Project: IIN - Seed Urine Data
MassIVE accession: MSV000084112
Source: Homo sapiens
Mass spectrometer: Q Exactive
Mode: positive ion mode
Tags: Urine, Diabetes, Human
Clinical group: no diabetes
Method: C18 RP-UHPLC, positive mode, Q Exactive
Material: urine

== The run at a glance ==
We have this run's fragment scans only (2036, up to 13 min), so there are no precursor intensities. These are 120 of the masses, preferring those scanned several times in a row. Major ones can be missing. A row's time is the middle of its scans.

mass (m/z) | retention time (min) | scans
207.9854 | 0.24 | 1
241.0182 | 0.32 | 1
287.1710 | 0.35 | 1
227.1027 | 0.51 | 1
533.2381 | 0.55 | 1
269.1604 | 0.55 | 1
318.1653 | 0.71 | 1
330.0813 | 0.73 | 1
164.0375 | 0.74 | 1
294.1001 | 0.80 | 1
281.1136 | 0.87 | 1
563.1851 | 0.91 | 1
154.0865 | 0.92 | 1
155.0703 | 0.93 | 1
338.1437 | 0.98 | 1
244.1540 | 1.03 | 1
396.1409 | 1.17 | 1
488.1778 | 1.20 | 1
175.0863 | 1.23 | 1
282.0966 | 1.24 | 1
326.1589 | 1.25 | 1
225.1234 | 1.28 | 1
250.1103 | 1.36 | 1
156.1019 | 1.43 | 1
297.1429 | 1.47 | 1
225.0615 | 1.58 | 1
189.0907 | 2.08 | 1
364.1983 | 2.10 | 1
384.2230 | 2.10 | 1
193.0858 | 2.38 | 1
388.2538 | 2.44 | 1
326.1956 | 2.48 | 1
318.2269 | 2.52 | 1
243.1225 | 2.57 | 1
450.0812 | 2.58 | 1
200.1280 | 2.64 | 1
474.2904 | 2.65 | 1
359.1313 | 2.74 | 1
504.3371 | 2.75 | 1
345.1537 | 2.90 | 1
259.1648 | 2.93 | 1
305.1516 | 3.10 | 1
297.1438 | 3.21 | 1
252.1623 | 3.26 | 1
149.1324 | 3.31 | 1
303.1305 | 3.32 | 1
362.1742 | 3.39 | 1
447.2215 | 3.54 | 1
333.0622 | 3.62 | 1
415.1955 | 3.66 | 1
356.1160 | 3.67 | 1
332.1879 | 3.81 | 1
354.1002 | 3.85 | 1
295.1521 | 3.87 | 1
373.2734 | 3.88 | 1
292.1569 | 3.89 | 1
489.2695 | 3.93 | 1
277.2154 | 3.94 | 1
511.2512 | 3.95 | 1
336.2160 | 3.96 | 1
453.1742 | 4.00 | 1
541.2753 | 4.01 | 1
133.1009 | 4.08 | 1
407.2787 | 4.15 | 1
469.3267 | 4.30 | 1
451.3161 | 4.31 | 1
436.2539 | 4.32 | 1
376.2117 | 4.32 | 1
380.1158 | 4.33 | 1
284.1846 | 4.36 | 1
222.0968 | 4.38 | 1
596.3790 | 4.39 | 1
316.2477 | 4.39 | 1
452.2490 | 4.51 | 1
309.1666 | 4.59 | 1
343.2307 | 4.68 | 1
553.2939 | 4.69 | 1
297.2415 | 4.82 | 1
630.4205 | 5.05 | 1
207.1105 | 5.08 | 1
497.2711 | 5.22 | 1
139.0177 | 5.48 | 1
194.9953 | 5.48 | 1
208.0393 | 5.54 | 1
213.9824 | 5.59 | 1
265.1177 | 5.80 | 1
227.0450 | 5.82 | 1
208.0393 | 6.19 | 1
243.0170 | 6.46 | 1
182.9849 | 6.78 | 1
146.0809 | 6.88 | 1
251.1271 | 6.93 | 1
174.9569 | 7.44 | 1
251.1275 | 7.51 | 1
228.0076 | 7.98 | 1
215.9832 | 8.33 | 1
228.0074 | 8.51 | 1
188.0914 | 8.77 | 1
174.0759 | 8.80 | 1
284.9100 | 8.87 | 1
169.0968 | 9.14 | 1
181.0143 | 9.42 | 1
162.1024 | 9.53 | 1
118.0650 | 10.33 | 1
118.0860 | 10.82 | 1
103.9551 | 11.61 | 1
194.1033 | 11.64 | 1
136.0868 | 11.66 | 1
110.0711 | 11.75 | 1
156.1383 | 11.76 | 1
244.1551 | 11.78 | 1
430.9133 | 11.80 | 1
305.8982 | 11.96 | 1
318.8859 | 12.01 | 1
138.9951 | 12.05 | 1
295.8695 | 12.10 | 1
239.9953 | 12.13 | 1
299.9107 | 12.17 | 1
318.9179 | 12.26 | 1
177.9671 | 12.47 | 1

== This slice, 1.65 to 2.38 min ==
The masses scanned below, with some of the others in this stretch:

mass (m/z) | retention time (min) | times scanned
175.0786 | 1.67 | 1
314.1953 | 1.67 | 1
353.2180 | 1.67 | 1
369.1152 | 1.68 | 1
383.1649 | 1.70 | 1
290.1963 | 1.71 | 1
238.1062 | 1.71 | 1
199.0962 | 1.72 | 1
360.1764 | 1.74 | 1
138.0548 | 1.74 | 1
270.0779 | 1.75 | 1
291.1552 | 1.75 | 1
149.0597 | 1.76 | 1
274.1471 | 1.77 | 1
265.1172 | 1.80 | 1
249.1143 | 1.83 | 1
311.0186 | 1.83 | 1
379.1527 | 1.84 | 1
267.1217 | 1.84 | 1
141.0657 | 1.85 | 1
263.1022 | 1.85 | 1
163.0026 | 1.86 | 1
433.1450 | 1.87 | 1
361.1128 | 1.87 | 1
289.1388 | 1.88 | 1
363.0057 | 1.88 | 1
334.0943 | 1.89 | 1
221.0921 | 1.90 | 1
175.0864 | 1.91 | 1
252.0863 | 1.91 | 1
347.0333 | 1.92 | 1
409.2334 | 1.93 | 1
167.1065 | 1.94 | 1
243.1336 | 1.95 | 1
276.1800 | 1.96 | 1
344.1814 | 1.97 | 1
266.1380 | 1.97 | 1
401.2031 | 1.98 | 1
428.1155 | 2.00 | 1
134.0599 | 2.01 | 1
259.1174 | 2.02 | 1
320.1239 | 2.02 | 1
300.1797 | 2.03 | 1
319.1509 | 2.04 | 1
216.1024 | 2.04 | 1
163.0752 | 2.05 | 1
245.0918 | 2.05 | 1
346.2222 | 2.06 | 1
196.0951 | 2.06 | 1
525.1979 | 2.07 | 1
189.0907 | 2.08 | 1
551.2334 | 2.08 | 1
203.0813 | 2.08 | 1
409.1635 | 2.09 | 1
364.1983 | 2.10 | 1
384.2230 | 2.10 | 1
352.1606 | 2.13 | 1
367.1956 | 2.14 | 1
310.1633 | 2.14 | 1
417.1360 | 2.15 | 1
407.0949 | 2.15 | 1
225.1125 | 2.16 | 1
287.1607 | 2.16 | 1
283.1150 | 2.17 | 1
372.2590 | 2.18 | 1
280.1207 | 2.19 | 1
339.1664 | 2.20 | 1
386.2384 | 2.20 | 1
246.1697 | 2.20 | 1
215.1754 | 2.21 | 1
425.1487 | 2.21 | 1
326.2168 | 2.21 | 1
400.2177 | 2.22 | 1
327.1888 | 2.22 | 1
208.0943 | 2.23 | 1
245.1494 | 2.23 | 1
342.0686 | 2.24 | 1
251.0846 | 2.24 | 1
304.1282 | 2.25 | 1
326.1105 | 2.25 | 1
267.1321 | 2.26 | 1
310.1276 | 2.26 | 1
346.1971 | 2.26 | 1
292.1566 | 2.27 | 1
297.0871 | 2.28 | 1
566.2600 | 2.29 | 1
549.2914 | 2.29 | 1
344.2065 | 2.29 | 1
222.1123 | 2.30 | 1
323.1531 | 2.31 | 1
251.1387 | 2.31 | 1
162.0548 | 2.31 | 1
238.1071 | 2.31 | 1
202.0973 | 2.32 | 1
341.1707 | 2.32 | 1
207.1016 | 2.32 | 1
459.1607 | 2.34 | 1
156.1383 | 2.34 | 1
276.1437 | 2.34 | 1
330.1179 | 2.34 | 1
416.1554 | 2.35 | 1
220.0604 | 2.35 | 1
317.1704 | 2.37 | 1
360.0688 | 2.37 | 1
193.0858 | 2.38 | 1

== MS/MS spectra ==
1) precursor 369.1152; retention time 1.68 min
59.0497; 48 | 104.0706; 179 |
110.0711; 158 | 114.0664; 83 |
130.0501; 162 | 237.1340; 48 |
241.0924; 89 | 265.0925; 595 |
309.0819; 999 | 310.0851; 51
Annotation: Ion formula C15H22NaO9+; adduct and structure open. Another ion of the same compound would help confirm this. Much of the strong signal is not assigned to this ion.

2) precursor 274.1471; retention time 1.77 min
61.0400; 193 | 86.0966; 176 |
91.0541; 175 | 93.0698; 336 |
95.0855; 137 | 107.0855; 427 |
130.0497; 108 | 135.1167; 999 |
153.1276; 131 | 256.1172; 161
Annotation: C13H24NO3S+; most likely C13H23NO3S as [M+H]+. No structure assigned.
Peak formulas, by exact mass:
- m/z 153.1276 C10H17O+
- m/z 135.1167 C10H15+
- m/z 130.0497 C5H8NO3+
- m/z 107.0855 C8H11+
- m/z 95.0855 C7H11+
- m/z 93.0698 C7H9+
- m/z 91.0541 C7H7+
- m/z 86.0966 C5H12N+
Ranked candidates for C13H23NO3S [M+H]+:
- CC1(O)CC2C(CC1SCC(N)C(=O)O)C2(C)C 0.06
- CC1CCC(C(C)(C)SCC(N)C(=O)O)C(=O)C1 0.05
- none of these 0.89

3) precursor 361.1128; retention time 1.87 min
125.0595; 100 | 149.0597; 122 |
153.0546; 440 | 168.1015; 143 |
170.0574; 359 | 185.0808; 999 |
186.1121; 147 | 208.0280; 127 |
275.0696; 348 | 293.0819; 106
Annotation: C15H21O10+; most likely C15H20O10 as [M+H]+. No structure assigned. Class: Organooxygen compounds.
Peak formulas, by exact mass:
- m/z 185.0808 C9H13O4+
- m/z 170.0574 C8H10O4+•
- m/z 153.0546 C8H9O3+
- m/z 149.0597 C9H9O2+
- m/z 125.0595 C7H9O2+

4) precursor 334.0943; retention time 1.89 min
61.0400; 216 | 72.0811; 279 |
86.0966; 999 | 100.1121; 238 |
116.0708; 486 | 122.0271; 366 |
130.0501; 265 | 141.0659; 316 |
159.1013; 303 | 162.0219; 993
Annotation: C13H20NO7S+; most likely C13H19NO7S as [M+H]+. No structure assigned. Class: Carboxylic acids and derivatives.
Peak formulas, by exact mass:
- m/z 162.0219 C5H8NO3S+
- m/z 159.1013 C8H15O3+
- m/z 130.0501 C5H8NO3+
- m/z 122.0271 C3H8NO2S+
- m/z 116.0708 C5H10NO2+
- m/z 100.1121 C6H14N+
- m/z 86.0966 C5H12N+
- m/z 72.0811 C4H10N+

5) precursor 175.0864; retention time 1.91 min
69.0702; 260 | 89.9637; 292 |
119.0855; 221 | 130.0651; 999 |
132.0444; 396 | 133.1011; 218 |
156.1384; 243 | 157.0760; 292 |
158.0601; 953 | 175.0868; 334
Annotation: Ion formula C10H11N2O+; adduct and structure open. Possibly formed in the source.
Peak formulas, by exact mass:
- m/z 175.0868 C10H11N2O+ precursor
- m/z 158.0601 C10H8NO+ (loss of NH3)
- m/z 157.0760 C10H9N2+ (loss of H2O)
- m/z 132.0444 C8H6NO+ (loss of C2H5N)
- m/z 130.0651 C9H8N+ (loss of CH3NO)
- m/z 119.0855 C9H11+ (loss of CN2O)

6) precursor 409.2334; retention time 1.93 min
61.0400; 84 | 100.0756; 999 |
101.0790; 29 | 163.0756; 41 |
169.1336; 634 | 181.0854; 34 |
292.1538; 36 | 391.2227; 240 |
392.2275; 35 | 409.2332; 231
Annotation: Formula C21H32N2O6 ([M+H]+), rings plus double bonds: 7. No structure assigned.
Peak formulas, by exact mass:
- m/z 409.2332 C21H33N2O6+ precursor
- m/z 391.2227 C21H31N2O5+ (loss of H2O)
- m/z 169.1336 C9H17N2O+
- m/z 163.0756 C10H11O2+
- m/z 100.0756 C5H10NO+

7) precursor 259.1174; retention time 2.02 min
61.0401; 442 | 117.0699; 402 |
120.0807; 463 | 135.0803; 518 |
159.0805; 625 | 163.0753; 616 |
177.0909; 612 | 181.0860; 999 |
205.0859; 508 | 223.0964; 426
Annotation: Level 4: C12H18O6 | [M+H]+.
Peak formulas, by exact mass:
- m/z 223.0964 C12H15O4+ (loss of 2 H2O)
- m/z 205.0859 C12H13O3+ (loss of 3 H2O)
- m/z 181.0860 C10H13O3+ (loss of C2H6O3)
- m/z 177.0909 C11H13O2+
- m/z 163.0753 C10H11O2+
- m/z 159.0805 C11H11O+
- m/z 135.0803 C9H11O+
- m/z 117.0699 C9H9+

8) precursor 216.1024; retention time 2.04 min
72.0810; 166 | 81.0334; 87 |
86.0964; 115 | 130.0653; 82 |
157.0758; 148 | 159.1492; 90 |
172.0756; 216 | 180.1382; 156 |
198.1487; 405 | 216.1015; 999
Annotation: Fragments with one fitting formula: 130.0653 C9H8N+, 81.0334 C5H5O+. Often a marker: 130.0653 (indole methylene); isomers are possible. Formula: undetermined. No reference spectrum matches.

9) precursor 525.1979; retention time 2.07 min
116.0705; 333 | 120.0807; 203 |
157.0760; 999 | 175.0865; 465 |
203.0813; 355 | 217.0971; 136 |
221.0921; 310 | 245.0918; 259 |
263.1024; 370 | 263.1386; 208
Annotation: Ion formula probably C26H29N4O8+.
Peak formulas, by exact mass:
- m/z 263.1386 C14H19N2O3+
- m/z 263.1024 C13H15N2O4+
- m/z 245.0918 C13H13N2O3+
- m/z 221.0921 C11H13N2O3+
- m/z 217.0971 C12H13N2O2+
- m/z 203.0813 C11H11N2O2+
- m/z 175.0865 C10H11N2O+
- m/z 157.0760 C10H9N2+
- m/z 120.0807 C8H10N+
- m/z 116.0705 C5H10NO2+
Ranked candidates for C13H14N2O4 [2M+H]+:
- CC(=O)N1C(C(=O)O)CC2(O)c3ccccc3NC12 0.21
- 2-acetamido-3-(1-hydroxyindol-3-yl)propanoic acid, CC(=O)NC(Cc1cn(O)c2ccccc12)C(=O)O 0.08
- O-acetyl tryptophol, CC(=O)OC(=O)C(N)Cc1cn(O)c2ccccc12 0.03
- none of these 0.68

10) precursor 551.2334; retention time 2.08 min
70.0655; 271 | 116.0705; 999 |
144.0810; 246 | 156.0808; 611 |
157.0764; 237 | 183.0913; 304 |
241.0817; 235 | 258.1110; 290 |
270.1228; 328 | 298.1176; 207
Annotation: C25H35N4O10+; most likely C25H34N4O10 as [M+H]+. No structure assigned.
Peak formulas, by exact mass:
- m/z 298.1176 C16H16N3O3+
- m/z 270.1228 C15H16N3O2+
- m/z 258.1110 C13H14N4O2+•
- m/z 241.0817 C10H13N2O5+
- m/z 183.0913 C12H11N2+
- m/z 157.0764 C10H9N2+
- m/z 156.0808 C11H10N+
- m/z 144.0810 C10H10N+
- m/z 116.0705 C5H10NO2+
- m/z 70.0655 C4H8N+

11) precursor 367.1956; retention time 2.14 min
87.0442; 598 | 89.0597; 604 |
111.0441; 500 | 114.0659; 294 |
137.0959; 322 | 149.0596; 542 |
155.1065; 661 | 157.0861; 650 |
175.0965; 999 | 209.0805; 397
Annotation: Ion formula probably C16H31O9+.
Peak formulas, by exact mass:
- m/z 175.0965 C8H15O4+
- m/z 157.0861 C8H13O3+
- m/z 155.1065 C9H15O2+
- m/z 149.0596 C9H9O2+
- m/z 137.0959 C9H13O+
- m/z 111.0441 C6H7O2+
- m/z 89.0597 C4H9O2+
- m/z 87.0442 C4H7O2+

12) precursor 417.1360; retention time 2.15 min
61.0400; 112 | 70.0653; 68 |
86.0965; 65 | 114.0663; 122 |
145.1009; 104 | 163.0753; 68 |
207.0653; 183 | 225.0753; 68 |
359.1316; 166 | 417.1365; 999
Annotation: Fragments with one fitting formula: 145.1009 C11H13+, 114.0663 C4H8N3O+, 86.0965 C5H12N+, 70.0653 C4H8N+. Often a marker: 86.0965 (leucine or isoleucine immonium), 70.0653 (proline immonium); isomers are possible. Formula candidates: C14H21N6O9+, score 0.30. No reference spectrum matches.

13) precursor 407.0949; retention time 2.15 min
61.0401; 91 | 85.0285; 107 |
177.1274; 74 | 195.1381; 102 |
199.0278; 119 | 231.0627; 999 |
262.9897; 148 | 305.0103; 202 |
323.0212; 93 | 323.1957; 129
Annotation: C17H20NaO10+; most likely C17H20O10 as [M+Na]+. No structure assigned.
Peak formulas, by exact mass:
- m/z 231.0627 C11H12NaO4+
- m/z 177.1274 C12H17O+
- m/z 85.0285 C4H5O2+

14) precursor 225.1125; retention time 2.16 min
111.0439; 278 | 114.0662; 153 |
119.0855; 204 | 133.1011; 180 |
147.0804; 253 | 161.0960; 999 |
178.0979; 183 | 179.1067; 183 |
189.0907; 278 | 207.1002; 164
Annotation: C12H17O4+; most likely C12H16O4 as [M+H]+. No structure assigned.
Peak formulas, by exact mass:
- m/z 189.0907 C12H13O2+ (loss of 2 H2O)
- m/z 179.1067 C11H15O2+ (loss of CH2O2)
- m/z 178.0979 C11H14O2+•
- m/z 161.0960 C11H13O+ (loss of CH2O2 + H2O)
- m/z 147.0804 C10H11O+ (loss of C2H6O3)
- m/z 133.1011 C10H13+ (loss of C2H4O4)
- m/z 119.0855 C9H11+
- m/z 111.0439 C6H7O2+

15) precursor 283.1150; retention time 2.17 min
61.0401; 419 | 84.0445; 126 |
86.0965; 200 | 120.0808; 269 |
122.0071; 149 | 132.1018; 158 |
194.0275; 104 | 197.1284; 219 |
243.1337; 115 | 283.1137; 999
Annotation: Fragments with one fitting formula: 132.1018 C6H14NO2+, 120.0808 C8H10N+, 86.0965 C5H12N+, 84.0445 C4H6NO+. Often a marker: 120.0808 (phenylalanine immonium), 86.0965 (leucine or isoleucine immonium), 84.0445 (glutamate or glutamine fragment); isomers are possible. Formula: undetermined. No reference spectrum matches.

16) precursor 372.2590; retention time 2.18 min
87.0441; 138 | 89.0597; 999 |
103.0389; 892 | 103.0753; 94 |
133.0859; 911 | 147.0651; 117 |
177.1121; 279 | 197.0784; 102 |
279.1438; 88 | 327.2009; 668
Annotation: C16H38NO8+; most likely C16H34O8 as [M+NH4]+. No structure assigned.
Peak formulas, by exact mass:
- m/z 327.2009 C14H31O8+ (loss of C2H7N)
- m/z 177.1121 C8H17O4+
- m/z 147.0651 C6H11O4+
- m/z 133.0859 C6H13O3+
- m/z 103.0753 C5H11O2+
- m/z 103.0389 C4H7O3+
- m/z 89.0597 C4H9O2+
- m/z 87.0441 C4H7O2+
Ranked candidates for C16H34O8 [M+NH4]+:
- CCOCCOCCOCCOCCOCCOCCOCCO 0.13
- none of these 0.87

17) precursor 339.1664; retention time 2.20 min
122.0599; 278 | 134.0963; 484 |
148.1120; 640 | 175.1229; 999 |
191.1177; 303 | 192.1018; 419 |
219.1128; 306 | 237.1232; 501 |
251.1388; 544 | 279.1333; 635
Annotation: Fragments with one fitting formula: 148.1120 C10H14N+, 134.0963 C9H12N+, 122.0599 C7H8NO+. Formula candidates: C15H23N4O5+, score 0.30. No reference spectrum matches.

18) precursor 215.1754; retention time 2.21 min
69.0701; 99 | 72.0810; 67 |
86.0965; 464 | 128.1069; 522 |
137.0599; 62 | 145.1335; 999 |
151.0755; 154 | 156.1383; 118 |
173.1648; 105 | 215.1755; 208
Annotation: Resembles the [M+H]+ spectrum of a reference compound (CCC(=O)NCCCCCNC(C)=O, m/z 201.1598); the precursor differs by +CH2. Likely C11H22N2O2, observed as [M+H]+. Most simply one more CH2 (methylated form or homolog), position undetermined. The link is tentative.
Peak formulas, by exact mass:
- m/z 215.1755 C11H23N2O2+ precursor
- m/z 173.1648 C9H21N2O+ (loss of C2H2O)
- m/z 156.1383 C9H18NO+ (loss of C2H5NO)
- m/z 145.1335 C7H17N2O+ (loss of C4H6O)
- m/z 128.1069 C7H14NO+ (loss of C4H9NO)
- m/z 86.0965 C5H12N+
- m/z 72.0810 C4H10N+
- m/z 69.0701 C5H9+

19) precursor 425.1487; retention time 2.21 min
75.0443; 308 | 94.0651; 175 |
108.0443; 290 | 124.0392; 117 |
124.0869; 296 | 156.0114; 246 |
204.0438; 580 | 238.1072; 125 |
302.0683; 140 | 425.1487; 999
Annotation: C18H25N4O6S+; most likely C18H24N4O6S as [M+H]+. No structure assigned.
Peak formulas, by exact mass:
- m/z 425.1487 C18H25N4O6S+ precursor
- m/z 302.0683 C12H16NO6S+
- m/z 238.1072 C12H16NO4+
- m/z 156.0114 C6H6NO2S+
- m/z 124.0869 C6H10N3+
- m/z 124.0392 C6H6NO2+
- m/z 108.0443 C6H6NO+
- m/z 94.0651 C6H8N+
- m/z 75.0443 C3H7O2+
Ranked candidates for C18H24N4O6S [M+H]+:
- Cc1cc(C)nc(NS(=O)(=O)c2ccc(NC3OC(C)C(O)C(O)C3O)cc2)n1 (in silico) 0.21
- none of these 0.79

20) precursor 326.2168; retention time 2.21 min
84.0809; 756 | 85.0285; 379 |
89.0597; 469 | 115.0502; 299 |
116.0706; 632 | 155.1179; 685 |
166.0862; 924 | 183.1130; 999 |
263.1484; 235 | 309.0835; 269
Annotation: Ion formula C14H32NO7+; adduct and structure open. Another ion of the same compound would help confirm this.
Peak formulas, by exact mass:
- m/z 263.1484 C12H23O6+
- m/z 166.0862 C9H12NO2+
- m/z 116.0706 C5H10NO2+
- m/z 89.0597 C4H9O2+
- m/z 85.0285 C4H5O2+
- m/z 84.0809 C5H10N+

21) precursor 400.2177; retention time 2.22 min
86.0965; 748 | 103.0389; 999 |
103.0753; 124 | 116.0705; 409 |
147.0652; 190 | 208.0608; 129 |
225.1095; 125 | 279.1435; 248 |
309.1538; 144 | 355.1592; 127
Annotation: Likely magnesium adduct ion: MgC18H34NO7+.

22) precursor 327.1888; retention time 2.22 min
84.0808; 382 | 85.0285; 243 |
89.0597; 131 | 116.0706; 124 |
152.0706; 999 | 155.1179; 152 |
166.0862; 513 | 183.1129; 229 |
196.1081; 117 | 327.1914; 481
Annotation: Fragments with one fitting formula: 155.1179 C8H15N2O+, 116.0706 C5H10NO2+, 89.0597 C4H9O2+, 85.0285 C4H5O2+, 84.0808 C5H10N+. Often a marker: 84.0808 (lysine or pipecolate immonium); isomers are possible. Formula: undetermined. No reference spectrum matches.

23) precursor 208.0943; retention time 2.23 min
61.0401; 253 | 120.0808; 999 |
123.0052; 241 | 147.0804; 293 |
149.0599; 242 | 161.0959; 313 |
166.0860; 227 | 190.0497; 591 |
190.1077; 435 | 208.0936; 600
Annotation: C9H15NNaO3+; most likely C9H15NO3 as [M+Na]+. No structure assigned. Another ion of the same compound would help confirm this.
Peak formulas, by exact mass:
- m/z 208.0936 C9H15NNaO3+ precursor
- m/z 166.0860 C9H12NO2+
- m/z 149.0599 C9H9O2+
- m/z 123.0052 C4H4NaO3+ (loss of C5H11N)
- m/z 120.0808 C8H10N+

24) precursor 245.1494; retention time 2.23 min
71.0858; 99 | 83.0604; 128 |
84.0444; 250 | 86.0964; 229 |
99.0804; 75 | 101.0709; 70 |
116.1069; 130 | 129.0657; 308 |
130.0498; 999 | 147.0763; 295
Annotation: C11H20N2O4, [M+H]+, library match (level 2). SMILES CCCCCC(=O)NC(CCC(N)=O)C(=O)O.
Peak formulas, by exact mass:
- m/z 147.0763 C5H11N2O3+ (piece *NC(CCC(N)=O)C(=O)O)
- m/z 130.0498 C5H8NO3+ (piece *C(CCC(N)=O)C(=O)O)
- m/z 129.0657 C5H9N2O2+
- m/z 116.1069 C6H14NO+ (piece *NC(=O)CCCCC)
- m/z 101.0709 C4H9N2O+
- m/z 99.0804 C6H11O+ (piece *C(=O)CCCCC)
- m/z 84.0444 C4H6NO+
- m/z 83.0604 C4H7N2+
- m/z 71.0858 C5H11+ (piece *CCCCC)

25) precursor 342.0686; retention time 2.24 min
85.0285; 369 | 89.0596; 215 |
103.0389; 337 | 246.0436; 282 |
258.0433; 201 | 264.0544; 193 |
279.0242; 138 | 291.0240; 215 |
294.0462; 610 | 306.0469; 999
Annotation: Likely calcium adduct ion: CaC13H20NO5S+.

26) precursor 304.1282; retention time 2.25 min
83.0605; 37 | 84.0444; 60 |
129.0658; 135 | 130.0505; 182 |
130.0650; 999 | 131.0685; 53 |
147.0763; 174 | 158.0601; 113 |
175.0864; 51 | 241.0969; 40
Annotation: Likely indol-3-ylacetylglutamine, NC(=O)CCC(NC(=O)Cc1c[nH]c2ccccc12)C(=O)O (C15H17N3O4, [M+H]+). Class: Carboxylic acids and derivatives.
Peak formulas, by exact mass:
- m/z 175.0864 C10H11N2O+ (piece *NC(=O)Cc1c[nH]c2ccccc12)
- m/z 158.0601 C10H8NO+ (piece *C(=O)Cc1c[nH]c2ccccc12)
- m/z 147.0763 C5H11N2O3+ (piece *NC(CCC(N)=O)C(=O)O)
- m/z 130.0650 C9H8N+ indolylmethyl (quinolinium)
- m/z 130.0505 C5H8NO3+ (piece *C(CCC(N)=O)C(=O)O)
- m/z 129.0658 C5H9N2O2+
- m/z 84.0444 C4H6NO+
Ranked candidates for C15H17N3O4 [M+H]+:
- indol-3-ylacetylglutamine, NC(=O)CCC(NC(=O)Cc1c[nH]c2ccccc12)C(=O)O 0.72
- none of these 0.28

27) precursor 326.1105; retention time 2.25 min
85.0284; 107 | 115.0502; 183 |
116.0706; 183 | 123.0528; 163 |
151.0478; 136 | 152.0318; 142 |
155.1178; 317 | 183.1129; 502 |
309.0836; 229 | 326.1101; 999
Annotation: Comes out with scan 26, and together they fit one molecule, C15H17N3O4, as [M+H]+ there and [M+Na]+ here. So this ion is probably C15H17N3NaO4+.
Peak formulas, by exact mass:
- m/z 326.1101 C15H17N3NaO4+ precursor
- m/z 309.0836 C15H14N2NaO4+ (loss of NH3)
- m/z 183.1129 C9H15N2O2+
- m/z 152.0318 C5H7NNaO3+
- m/z 151.0478 C5H8N2NaO2+
- m/z 123.0528 C4H8N2NaO+
- m/z 116.0706 C5H10NO2+
- m/z 115.0502 C4H7N2O2+
- m/z 85.0284 C4H5O2+
Ranked candidates for C15H17N3O4 [M+Na]+:
- indol-3-ylacetylglutamine, NC(=O)CCC(NC(=O)Cc1c[nH]c2ccccc12)C(=O)O 0.35
- none of these 0.65

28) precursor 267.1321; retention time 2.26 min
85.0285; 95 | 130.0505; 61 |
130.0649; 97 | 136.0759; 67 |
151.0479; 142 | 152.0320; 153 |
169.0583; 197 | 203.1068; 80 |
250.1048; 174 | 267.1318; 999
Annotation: Elutes with scan 24, and together they fit one molecule, C11H20N2O4, as [M+H]+ there and [M+Na]+ here. So this ion is probably C11H20N2NaO4+.
Peak formulas, by exact mass:
- m/z 267.1318 C11H20N2NaO4+ precursor
- m/z 250.1048 C11H17NNaO4+ (loss of NH3)
- m/z 169.0583 C5H10N2NaO3+ (loss of C6H10O)
- m/z 152.0320 C5H7NNaO3+
- m/z 151.0479 C5H8N2NaO2+
- m/z 136.0759 C8H10NO+
- m/z 130.0649 C9H8N+
- m/z 130.0505 C5H8NO3+
- m/z 85.0285 C4H5O2+
Ranked candidates for C11H20N2O4 [M+Na]+:
- hexanoylglutamine, CCCCCC(=O)NC(CCC(N)=O)C(=O)O 0.08
- isocaproylglutamine, CC(C)CCC(=O)NC(CCC(N)=O)C(=O)O 0.04
- none of these 0.88

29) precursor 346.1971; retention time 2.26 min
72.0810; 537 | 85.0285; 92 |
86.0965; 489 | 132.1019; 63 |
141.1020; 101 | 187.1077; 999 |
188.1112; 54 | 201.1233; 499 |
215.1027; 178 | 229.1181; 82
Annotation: Tentatively Asp-Val-Leu, CC(C)CC(NC(=O)C(NC(=O)C(N)CC(=O)O)C(C)C)C(=O)O or a related isomer (C15H27N3O6, [M+H]+).
Peak formulas, by exact mass:
- m/z 229.1181 C10H17N2O4+
- m/z 215.1027 C9H15N2O4+
- m/z 201.1233 C9H17N2O3+
- m/z 187.1077 C8H15N2O3+
- m/z 141.1020 C7H13N2O+
- m/z 132.1019 C6H14NO2+
- m/z 86.0965 C5H12N+
- m/z 85.0285 C4H5O2+
- m/z 72.0810 C4H10N+

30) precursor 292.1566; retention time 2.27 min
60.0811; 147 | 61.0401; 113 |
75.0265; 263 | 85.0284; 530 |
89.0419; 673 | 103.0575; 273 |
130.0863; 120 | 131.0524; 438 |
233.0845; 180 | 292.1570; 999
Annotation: Ion formula probably C13H26NO4S+. A better scan would help confirm this.
Peak formulas, by exact mass:
- m/z 292.1570 C13H26NO4S+ precursor
- m/z 233.0845 C10H17O4S+ (loss of C3H9N)
- m/z 131.0524 C6H11OS+
- m/z 130.0863 C6H12NO2+
- m/z 103.0575 C5H11S+
- m/z 89.0419 C4H9S+
- m/z 85.0284 C4H5O2+
- m/z 75.0265 C3H7S+
- m/z 60.0811 C3H10N+

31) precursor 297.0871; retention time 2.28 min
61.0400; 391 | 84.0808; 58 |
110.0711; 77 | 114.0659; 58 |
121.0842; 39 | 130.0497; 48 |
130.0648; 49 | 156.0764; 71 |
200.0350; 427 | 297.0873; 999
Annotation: C11H18N2NaO4S+; most likely C11H18N2O4S as [M+Na]+. No structure assigned. Class: Carboxylic acids and derivatives. Another ion of the same compound would help confirm this.
Peak formulas, by exact mass:
- m/z 297.0873 C11H18N2NaO4S+ precursor
- m/z 200.0350 C6H11NNaO3S+ (loss of C5H7NO)
- m/z 130.0648 C9H8N+
- m/z 130.0497 C5H8NO3+
- m/z 84.0808 C5H10N+

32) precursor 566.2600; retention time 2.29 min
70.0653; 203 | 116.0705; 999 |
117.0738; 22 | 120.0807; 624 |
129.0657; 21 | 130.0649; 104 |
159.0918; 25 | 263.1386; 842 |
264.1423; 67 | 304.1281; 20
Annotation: Ion formula probably C29H36N5O7+.
Peak formulas, by exact mass:
- m/z 263.1386 C14H19N2O3+
- m/z 130.0649 C9H8N+
- m/z 120.0807 C8H10N+
- m/z 116.0705 C5H10NO2+
- m/z 70.0653 C4H8N+

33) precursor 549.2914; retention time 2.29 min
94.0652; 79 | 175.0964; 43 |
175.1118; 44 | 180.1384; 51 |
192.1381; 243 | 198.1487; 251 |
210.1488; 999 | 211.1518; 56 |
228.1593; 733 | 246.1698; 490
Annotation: Fragments with one fitting formula: 94.0652 C6H8N+. Formula candidates: C27H41N4O8+, score 0.18. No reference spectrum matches.

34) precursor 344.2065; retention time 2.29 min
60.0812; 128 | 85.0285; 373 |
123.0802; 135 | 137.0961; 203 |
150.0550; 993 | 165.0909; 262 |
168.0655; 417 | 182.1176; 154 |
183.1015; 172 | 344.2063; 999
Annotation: Tentatively the lipid CAR 10:2;O2 (C17H29NO6, [M+H]+).
Peak formulas, by exact mass:
- m/z 344.2063 C17H30NO6+ precursor
- m/z 183.1015 C10H15O3+
- m/z 182.1176 C10H16NO2+
- m/z 168.0655 C8H10NO3+
- m/z 165.0909 C10H13O2+
- m/z 150.0550 C8H8NO2+
- m/z 137.0961 C9H13O+
- m/z 123.0802 C8H11O+
- m/z 85.0285 C4H5O2+
- m/z 60.0812 C3H10N+

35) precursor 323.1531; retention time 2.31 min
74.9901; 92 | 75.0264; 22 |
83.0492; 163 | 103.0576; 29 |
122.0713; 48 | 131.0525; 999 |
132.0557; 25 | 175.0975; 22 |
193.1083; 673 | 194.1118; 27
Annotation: Formula candidates: C15H23N4O2S+, score 0.77. If right, neutral C15H22N4O2S, [M+H]+. Assuming C15H23N4O2S+: assigned ions: 193.1083 C9H13N4O+, 131.0525 C6H11OS+, 122.0713 C6H8N3+, 83.0492 C5H7O+, 74.9901 C2H3OS+. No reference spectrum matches.

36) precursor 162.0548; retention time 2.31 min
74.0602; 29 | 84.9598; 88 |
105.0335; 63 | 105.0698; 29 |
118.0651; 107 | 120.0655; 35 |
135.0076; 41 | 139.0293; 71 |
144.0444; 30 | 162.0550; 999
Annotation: Ion formula probably C9H8NO2+.

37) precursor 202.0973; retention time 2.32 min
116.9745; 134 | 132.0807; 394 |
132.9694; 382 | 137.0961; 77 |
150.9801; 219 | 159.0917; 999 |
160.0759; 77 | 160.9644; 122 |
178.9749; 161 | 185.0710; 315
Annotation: Ion formula probably C11H12N3O+.
Peak formulas, by exact mass:
- m/z 185.0710 C11H9N2O+ (loss of NH3)
- m/z 160.0759 C10H10NO+ (loss of CH2N2)
- m/z 159.0917 C10H11N2+ (loss of HNCO)
- m/z 132.0807 C9H10N+ (loss of C2H2N2O)

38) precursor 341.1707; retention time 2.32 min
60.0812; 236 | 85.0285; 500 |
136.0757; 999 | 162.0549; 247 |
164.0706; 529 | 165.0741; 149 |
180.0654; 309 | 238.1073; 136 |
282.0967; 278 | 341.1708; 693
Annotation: Ion formula probably C16H25N2O6+.
Peak formulas, by exact mass:
- m/z 341.1708 C16H25N2O6+ precursor
- m/z 282.0967 C13H16NO6+ (loss of C3H9N)
- m/z 238.1073 C12H16NO4+
- m/z 180.0654 C9H10NO3+
- m/z 164.0706 C9H10NO2+
- m/z 162.0549 C9H8NO2+
- m/z 136.0757 C8H10NO+
- m/z 85.0285 C4H5O2+
- m/z 60.0812 C3H10N+

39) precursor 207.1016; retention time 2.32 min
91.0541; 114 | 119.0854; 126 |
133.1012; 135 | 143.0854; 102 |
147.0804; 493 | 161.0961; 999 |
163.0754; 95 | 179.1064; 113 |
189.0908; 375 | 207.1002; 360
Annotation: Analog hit: Terrecyclic Acid | C=C1C(=O)CC2C3CCC(C(=O)O)C12CC3(C)C | [M+H]+ | delta -42.0470 | -C3H6. So [M+H]+ of C12H14O3. The link is tentative.
Peak formulas, by exact mass:
- m/z 207.1002 C12H15O3+ precursor
- m/z 189.0908 C12H13O2+ (loss of H2O)
- m/z 179.1064 C11H15O2+ (loss of CO)
- m/z 161.0961 C11H13O+ (loss of CH2O2)
- m/z 147.0804 C10H11O+ (loss of C2H4O2)
- m/z 143.0854 C11H11+ (loss of CH2O2 + H2O)
- m/z 133.1012 C10H13+ (loss of C2H2O3)
- m/z 119.0854 C9H11+ (loss of C3H4O3)
- m/z 91.0541 C7H7+

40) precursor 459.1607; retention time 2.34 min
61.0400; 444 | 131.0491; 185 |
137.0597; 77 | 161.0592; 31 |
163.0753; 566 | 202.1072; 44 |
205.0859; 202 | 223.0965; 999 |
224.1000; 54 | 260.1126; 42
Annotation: Formula candidates: C19H27N2O11+, score 0.79. If right, neutral C19H26N2O11, [M+H]+. Assuming C19H27N2O11+: fragments: 260.1126 C11H18NO6+, 223.0965 C12H15O4+, 205.0859 C12H13O3+, 202.1072 C9H16NO4+, 163.0753 C10H11O2+, 137.0597 C8H9O2+, 131.0491 C9H7O+. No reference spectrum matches.

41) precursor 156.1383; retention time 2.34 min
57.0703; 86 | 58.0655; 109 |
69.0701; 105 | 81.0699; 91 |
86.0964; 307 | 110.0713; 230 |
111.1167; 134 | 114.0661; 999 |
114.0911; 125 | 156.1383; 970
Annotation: Ion formula C9H18NO+; adduct and structure open.

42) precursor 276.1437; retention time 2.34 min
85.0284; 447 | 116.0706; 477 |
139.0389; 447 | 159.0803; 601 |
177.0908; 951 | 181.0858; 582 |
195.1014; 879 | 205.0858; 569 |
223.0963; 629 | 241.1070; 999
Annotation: Ion formula C12H22NO6+; adduct and structure open.
Peak formulas, by exact mass:
- m/z 241.1070 C12H17O5+ (loss of H2O + NH3)
- m/z 223.0963 C12H15O4+ (loss of 2 H2O + NH3)
- m/z 205.0858 C12H13O3+
- m/z 195.1014 C11H15O3+
- m/z 181.0858 C10H13O3+
- m/z 177.0908 C11H13O2+
- m/z 159.0803 C11H11O+
- m/z 139.0389 C7H7O3+
- m/z 85.0284 C4H5O2+

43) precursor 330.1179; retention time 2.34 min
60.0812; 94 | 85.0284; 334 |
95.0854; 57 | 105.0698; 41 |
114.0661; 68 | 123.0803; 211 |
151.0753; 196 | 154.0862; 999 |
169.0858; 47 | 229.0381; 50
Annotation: Ion formula probably C14H20NO8+.
Peak formulas, by exact mass:
- m/z 169.0858 C9H13O3+
- m/z 154.0862 C8H12NO2+
- m/z 151.0753 C9H11O2+
- m/z 123.0803 C8H11O+
- m/z 105.0698 C8H9+
- m/z 95.0854 C7H11+
- m/z 85.0284 C4H5O2+
- m/z 60.0812 C3H10N+

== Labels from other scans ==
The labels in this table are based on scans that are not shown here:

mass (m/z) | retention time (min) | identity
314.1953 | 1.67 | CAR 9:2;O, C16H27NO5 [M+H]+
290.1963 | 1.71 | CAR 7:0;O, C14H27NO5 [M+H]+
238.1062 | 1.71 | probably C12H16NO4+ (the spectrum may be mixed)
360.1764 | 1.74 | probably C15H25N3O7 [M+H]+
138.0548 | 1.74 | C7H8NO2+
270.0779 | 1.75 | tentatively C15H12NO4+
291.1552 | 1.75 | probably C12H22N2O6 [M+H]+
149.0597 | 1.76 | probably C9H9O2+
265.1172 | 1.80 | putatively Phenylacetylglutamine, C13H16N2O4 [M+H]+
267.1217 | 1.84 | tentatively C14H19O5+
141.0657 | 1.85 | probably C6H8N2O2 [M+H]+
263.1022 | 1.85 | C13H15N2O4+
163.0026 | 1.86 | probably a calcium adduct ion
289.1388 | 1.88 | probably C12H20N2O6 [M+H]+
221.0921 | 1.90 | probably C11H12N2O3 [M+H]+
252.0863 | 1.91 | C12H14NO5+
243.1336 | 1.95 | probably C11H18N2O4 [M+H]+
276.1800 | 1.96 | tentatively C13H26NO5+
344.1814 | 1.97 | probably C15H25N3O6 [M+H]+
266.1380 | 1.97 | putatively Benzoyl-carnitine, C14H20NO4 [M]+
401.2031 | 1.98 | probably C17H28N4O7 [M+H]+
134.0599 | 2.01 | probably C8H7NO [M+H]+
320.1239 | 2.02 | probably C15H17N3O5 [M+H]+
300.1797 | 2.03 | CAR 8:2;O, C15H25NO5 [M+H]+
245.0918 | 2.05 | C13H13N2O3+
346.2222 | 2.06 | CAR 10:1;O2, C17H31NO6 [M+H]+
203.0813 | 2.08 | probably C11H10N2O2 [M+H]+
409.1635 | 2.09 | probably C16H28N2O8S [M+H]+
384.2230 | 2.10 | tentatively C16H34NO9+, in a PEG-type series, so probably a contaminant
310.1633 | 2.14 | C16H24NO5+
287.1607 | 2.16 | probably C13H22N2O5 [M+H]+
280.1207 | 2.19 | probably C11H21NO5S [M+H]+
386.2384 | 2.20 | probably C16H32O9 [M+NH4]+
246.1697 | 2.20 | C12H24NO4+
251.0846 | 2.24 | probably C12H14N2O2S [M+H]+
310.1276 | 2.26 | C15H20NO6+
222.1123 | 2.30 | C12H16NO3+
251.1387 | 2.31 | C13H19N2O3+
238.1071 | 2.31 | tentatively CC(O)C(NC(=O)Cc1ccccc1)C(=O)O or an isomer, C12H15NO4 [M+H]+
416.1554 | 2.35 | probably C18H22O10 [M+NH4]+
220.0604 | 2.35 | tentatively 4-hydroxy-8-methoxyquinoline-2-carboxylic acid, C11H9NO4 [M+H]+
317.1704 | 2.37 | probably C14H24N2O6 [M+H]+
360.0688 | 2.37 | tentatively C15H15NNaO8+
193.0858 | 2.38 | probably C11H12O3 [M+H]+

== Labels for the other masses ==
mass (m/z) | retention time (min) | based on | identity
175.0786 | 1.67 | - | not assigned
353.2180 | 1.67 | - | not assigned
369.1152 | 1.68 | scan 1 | probably C15H22NaO9+ (the spectrum may be mixed)
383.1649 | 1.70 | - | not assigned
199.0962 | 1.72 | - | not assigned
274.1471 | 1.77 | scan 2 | probably C13H23NO3S [M+H]+
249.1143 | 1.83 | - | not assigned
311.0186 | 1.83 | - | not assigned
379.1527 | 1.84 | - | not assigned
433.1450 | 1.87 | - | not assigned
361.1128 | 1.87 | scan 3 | probably C15H20O10 [M+H]+
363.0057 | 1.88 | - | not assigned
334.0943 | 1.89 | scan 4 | probably C13H19NO7S [M+H]+
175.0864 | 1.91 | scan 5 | C10H11N2O+
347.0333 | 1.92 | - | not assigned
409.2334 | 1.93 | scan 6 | probably C21H32N2O6 [M+H]+
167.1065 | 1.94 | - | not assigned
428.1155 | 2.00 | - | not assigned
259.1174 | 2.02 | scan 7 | probably C12H18O6 [M+H]+
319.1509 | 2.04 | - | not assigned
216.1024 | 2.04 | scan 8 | not assigned
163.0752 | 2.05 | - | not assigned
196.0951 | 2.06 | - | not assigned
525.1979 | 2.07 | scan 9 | tentatively C26H29N4O8+
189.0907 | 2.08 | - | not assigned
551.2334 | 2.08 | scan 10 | probably C25H34N4O10 [M+H]+
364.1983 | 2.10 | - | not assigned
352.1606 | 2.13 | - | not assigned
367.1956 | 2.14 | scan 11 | tentatively C16H31O9+
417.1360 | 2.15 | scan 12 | not assigned
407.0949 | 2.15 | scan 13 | probably C17H20O10 [M+Na]+
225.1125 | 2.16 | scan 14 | probably C12H16O4 [M+H]+
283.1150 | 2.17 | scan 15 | not assigned
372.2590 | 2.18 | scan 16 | probably C16H34O8 [M+NH4]+, in a PEG-type series, so probably a contaminant
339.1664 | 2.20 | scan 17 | not assigned
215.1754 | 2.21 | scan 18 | probably C11H22N2O2 [M+H]+
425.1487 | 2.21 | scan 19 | probably C18H24N4O6S [M+H]+
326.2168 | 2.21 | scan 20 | probably C14H32NO7+
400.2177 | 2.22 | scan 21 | probably a magnesium adduct ion
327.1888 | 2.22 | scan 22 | not assigned
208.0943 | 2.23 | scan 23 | probably C9H15NO3 [M+Na]+
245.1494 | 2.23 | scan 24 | putatively CCCCCC(=O)NC(CCC(N)=O)C(=O)O, C11H20N2O4 [M+H]+
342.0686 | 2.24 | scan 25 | probably a calcium adduct ion
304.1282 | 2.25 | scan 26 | likely indol-3-ylacetylglutamine, C15H17N3O4 [M+H]+
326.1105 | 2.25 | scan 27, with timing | probably [M+Na]+ of the molecule that gives 304.1282 (likely indol-3-ylacetylglutamine)
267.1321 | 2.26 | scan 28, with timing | probably [M+Na]+ of the molecule that gives 245.1494 (putatively CCCCCC(=O)NC(CCC(N)=O)C(=O)O)
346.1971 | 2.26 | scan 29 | tentatively Asp-Val-Leu or an isomer, C15H27N3O6 [M+H]+
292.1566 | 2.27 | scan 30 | tentatively C13H26NO4S+
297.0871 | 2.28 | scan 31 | probably C11H18N2O4S [M+Na]+
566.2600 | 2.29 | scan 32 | tentatively C29H36N5O7+
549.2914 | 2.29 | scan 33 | not assigned
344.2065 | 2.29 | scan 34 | tentatively CAR 10:2;O2, C17H29NO6 [M+H]+
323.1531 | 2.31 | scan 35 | not assigned
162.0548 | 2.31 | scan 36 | tentatively C9H8NO2+
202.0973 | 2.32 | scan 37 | tentatively C11H12N3O+
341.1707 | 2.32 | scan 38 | tentatively C16H25N2O6+
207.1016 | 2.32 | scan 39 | probably C12H14O3 [M+H]+
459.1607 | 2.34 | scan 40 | not assigned
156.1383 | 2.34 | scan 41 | probably C9H18NO+
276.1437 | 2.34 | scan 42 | C12H22NO6+
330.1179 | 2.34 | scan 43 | tentatively C14H20NO8+

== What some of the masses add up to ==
- At 2.23 min, 2 masses probably come from one molecule, putatively CCCCCC(=O)NC(CCC(N)=O)C(=O)O (C11H20N2O4): 245.1494 [M+H]+ and 267.1321 [M+Na]+.
- At 2.25 min, 2 masses probably come from one molecule, likely indol-3-ylacetylglutamine (C15H17N3O4): 304.1282 [M+H]+ and 326.1105 [M+Na]+.